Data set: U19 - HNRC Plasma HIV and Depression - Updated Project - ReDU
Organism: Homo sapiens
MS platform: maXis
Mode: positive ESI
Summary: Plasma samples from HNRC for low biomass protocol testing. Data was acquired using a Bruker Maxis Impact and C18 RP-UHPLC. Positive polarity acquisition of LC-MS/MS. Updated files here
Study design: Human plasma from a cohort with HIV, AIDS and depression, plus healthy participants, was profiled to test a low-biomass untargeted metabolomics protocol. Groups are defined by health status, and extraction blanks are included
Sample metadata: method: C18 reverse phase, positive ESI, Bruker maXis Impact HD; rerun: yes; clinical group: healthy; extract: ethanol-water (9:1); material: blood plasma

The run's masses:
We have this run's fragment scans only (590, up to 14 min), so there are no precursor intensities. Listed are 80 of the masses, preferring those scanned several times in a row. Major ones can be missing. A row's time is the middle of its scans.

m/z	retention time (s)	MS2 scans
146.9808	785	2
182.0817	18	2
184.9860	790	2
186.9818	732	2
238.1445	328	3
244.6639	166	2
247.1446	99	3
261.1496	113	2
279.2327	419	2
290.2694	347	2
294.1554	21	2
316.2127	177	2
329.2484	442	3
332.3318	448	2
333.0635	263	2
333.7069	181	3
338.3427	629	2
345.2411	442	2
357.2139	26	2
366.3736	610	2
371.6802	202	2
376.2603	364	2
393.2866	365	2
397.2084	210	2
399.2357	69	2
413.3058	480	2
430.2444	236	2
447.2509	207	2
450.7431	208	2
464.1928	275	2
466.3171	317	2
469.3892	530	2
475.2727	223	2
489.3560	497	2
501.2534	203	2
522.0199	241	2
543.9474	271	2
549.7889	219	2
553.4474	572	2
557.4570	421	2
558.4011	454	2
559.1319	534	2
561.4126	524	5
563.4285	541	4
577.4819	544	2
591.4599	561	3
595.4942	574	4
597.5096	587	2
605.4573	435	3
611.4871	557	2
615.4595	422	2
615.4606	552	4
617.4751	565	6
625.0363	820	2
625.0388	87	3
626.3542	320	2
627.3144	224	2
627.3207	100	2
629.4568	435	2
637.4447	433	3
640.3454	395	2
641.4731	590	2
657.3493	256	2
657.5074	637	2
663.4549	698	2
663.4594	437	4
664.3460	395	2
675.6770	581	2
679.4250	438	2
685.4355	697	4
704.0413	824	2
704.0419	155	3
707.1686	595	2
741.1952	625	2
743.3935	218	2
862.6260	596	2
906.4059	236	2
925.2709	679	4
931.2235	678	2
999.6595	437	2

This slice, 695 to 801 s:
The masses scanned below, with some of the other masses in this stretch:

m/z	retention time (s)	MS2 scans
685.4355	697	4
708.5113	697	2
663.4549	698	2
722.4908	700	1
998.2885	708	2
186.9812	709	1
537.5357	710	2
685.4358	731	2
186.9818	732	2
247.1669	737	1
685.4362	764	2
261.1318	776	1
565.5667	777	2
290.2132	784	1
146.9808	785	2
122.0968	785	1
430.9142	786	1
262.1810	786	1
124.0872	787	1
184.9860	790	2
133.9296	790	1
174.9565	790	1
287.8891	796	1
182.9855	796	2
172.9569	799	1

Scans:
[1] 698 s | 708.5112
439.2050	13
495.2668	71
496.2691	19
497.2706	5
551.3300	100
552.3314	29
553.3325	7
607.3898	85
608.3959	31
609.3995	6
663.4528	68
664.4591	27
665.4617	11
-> Neutral losses: C2H7N to 663.4528. Candidate ion formulas, none certain: C46H66N3O3+ 0.14.

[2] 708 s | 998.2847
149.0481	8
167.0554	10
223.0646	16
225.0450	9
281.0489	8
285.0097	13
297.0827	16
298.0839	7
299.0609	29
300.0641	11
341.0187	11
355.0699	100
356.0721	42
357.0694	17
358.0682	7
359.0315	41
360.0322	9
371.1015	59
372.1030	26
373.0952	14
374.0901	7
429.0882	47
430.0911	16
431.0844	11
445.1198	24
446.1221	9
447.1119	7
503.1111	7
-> Reads as siloxane background ion. (p = 0.95)

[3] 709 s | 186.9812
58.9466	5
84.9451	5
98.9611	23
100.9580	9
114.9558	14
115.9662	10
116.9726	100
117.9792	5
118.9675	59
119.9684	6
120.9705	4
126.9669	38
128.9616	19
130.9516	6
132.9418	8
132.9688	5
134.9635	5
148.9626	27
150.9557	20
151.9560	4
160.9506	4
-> Reads as inorganic or metal-containing ion. (p = 0.80)

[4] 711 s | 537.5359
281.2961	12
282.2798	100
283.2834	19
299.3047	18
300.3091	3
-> [M+H]+ of C34H68N2O2; a weak lead is N-[2-(hexadecanoylamino)ethyl]hexadecanamide, CCCCCCCCCCCCCCCC(=O)NCCNC(=O)CCCCCCCCCCCCCCC or something close to it. (p = 0.64). Likely class: Fatty Acyls. This scan alone may not settle the call.
Peak assignments: 281.2961 = C18H37N2+; 282.2798 = C18H36NO+

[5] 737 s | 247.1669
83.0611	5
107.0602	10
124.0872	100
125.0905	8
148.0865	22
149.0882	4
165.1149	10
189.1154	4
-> Best ion formula, uncertain: C12H19N6+. (p = 0.74).
Peak assignments: 83.0611 = C4H7N2+; 107.0602 = C6H7N2+; 124.0872 = C6H10N3+; 148.0865 = C8H10N3+

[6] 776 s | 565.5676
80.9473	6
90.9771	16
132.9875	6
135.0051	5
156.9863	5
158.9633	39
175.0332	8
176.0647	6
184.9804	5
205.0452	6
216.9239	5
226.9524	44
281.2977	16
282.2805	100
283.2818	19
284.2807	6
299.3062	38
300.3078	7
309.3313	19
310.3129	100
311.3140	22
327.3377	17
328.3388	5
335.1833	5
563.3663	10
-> Best ion formula, uncertain: C36H73N2O2+. The call may need more than this one scan.

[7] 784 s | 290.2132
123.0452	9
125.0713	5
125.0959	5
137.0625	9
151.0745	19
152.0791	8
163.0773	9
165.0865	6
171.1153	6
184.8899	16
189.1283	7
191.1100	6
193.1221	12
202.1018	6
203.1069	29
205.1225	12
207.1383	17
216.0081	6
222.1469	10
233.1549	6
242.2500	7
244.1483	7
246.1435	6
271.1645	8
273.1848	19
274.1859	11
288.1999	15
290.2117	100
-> Best ion formula, uncertain: C18H28NO2+. This scan alone may not settle the call.

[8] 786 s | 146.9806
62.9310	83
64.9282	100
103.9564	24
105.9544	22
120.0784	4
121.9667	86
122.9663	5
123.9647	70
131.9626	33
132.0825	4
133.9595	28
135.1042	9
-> Reads as inorganic or metal-containing ion. (p = 0.80)

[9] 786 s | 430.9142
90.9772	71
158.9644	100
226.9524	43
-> Reads as salt cluster ion. (p = 0.84)

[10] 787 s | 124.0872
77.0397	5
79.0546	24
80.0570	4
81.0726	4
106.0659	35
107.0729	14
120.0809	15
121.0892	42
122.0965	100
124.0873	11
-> Ion formula C6H10N3+; adduct and structure open. Possibly formed in the source. Much of the strong signal is not assigned to this ion.

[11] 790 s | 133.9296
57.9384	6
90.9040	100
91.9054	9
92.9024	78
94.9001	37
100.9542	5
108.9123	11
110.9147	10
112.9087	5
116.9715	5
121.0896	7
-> Reads as inorganic or metal-containing ion. (p = 0.80)

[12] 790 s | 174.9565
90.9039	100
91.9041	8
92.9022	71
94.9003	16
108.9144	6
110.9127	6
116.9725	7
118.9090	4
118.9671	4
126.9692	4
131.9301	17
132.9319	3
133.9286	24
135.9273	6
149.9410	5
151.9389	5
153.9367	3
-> Reads as inorganic or metal-containing ion. (p = 0.80)

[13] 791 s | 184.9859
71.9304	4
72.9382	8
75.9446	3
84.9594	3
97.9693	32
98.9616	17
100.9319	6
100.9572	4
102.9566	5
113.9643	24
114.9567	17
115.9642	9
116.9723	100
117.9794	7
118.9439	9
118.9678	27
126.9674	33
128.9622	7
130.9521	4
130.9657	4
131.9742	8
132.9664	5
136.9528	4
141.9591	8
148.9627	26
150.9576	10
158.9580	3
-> Reads as inorganic or metal-containing ion. (p = 0.80)

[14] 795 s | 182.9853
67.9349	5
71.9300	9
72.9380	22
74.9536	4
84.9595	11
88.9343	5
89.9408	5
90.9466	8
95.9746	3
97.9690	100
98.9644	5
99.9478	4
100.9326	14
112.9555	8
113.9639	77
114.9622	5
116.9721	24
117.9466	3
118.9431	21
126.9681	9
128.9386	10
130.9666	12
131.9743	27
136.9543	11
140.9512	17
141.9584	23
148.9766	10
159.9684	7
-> Reads as inorganic or metal-containing ion. (p = 0.80)

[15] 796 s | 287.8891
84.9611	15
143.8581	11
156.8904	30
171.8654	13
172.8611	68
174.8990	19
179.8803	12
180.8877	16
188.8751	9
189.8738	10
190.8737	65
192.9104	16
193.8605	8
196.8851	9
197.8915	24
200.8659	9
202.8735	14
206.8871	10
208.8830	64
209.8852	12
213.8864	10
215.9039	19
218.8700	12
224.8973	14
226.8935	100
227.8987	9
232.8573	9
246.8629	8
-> Reads as inorganic or metal-containing ion. (p = 0.80)

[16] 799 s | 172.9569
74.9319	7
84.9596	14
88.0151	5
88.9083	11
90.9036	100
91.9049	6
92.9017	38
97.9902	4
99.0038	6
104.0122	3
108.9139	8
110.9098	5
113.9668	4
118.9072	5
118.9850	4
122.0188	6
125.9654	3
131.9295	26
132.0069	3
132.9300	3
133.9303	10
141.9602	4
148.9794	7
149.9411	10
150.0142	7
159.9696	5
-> Reads as inorganic or metal-containing ion. (p = 0.80)

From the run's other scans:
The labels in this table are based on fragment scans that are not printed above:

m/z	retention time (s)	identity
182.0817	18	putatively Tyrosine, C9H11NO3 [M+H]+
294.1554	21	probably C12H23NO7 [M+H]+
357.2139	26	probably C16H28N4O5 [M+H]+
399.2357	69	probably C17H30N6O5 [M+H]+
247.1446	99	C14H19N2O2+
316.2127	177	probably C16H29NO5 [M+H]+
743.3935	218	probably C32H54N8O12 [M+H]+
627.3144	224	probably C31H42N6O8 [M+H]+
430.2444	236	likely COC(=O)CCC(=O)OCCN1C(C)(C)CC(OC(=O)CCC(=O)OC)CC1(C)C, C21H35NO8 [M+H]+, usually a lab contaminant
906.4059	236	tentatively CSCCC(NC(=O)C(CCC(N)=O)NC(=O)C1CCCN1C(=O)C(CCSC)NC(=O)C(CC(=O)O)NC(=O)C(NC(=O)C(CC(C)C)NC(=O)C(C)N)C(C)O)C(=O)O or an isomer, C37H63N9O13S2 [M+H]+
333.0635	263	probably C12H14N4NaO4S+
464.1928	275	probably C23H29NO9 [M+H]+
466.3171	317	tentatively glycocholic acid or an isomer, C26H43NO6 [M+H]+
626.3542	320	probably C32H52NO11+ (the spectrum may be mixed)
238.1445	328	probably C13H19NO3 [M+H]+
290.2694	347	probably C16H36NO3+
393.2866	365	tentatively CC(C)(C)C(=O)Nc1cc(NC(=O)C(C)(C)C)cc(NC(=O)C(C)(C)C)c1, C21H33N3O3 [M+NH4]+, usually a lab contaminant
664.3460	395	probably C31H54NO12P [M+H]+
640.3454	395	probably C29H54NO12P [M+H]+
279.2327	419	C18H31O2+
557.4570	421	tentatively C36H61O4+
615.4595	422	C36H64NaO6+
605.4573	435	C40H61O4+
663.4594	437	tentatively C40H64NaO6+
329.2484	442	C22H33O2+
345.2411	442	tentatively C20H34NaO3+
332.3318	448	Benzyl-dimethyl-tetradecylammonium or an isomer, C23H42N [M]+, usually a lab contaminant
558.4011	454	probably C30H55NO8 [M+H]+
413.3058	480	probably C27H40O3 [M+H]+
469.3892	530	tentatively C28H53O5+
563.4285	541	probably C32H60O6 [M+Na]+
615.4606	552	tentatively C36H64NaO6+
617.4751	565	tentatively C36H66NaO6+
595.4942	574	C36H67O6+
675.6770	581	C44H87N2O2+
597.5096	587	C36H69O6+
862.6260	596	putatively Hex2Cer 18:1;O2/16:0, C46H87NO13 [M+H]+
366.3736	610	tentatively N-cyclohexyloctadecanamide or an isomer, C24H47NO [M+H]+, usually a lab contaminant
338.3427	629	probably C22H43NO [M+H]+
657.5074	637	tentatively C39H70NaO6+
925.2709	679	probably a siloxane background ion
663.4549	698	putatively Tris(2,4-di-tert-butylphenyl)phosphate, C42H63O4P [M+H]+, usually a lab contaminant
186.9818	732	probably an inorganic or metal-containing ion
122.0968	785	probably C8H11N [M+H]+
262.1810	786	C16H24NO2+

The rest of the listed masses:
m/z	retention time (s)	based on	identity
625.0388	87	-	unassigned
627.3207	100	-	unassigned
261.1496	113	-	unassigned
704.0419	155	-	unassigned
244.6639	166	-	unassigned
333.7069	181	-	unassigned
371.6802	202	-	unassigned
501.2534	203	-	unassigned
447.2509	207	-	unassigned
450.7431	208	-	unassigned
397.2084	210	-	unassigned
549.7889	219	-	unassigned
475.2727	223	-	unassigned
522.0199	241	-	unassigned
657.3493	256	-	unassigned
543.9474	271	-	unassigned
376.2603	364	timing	probably [M+H]+ of the molecule that gives 393.2866 (C21H33N3O3), usually a lab contaminant
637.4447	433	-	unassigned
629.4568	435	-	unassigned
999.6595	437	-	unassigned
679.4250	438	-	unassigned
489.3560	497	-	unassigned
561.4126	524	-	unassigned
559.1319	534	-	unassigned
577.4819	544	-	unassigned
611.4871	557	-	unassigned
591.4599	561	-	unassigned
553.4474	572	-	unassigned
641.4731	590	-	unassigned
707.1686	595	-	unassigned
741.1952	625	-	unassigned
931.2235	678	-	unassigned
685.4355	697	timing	probably [M+Na]+ of the molecule that gives 663.4549 (putatively Tris(2,4-di-tert-butylphenyl)phosphate), usually a lab contaminant
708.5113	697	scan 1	unassigned
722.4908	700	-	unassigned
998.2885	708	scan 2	probably a siloxane background ion
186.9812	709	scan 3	probably an inorganic or metal-containing ion
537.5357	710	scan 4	tentatively N-[2-(hexadecanoylamino)ethyl]hexadecanamide or an isomer, C34H68N2O2 [M+H]+, usually a lab contaminant
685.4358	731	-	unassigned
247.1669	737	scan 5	tentatively C12H19N6+
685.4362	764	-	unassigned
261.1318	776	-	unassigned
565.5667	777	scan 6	tentatively C36H73N2O2+
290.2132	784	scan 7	tentatively C18H28NO2+
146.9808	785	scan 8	probably an inorganic or metal-containing ion
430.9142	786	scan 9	probably a salt cluster ion
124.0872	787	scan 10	probably C6H10N3+ (the spectrum may be mixed)
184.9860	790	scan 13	probably an inorganic or metal-containing ion
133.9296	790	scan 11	probably an inorganic or metal-containing ion
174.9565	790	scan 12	probably an inorganic or metal-containing ion
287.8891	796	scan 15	probably an inorganic or metal-containing ion
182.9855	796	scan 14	probably an inorganic or metal-containing ion
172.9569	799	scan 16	probably an inorganic or metal-containing ion
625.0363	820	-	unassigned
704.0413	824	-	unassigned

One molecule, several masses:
- At 365 s, 2 masses probably come from one molecule, tentatively CC(C)(C)C(=O)Nc1cc(NC(=O)C(C)(C)C)cc(NC(=O)C(C)(C)C)c1 (C21H33N3O3), usually a lab contaminant: 393.2866 [M+NH4]+ and 376.2603 [M+H]+.
- At 698 s, 2 masses probably come from one molecule, putatively Tris(2,4-di-tert-butylphenyl)phosphate (C42H63O4P), usually a lab contaminant: 663.4549 [M+H]+ and 685.4355 [M+Na]+.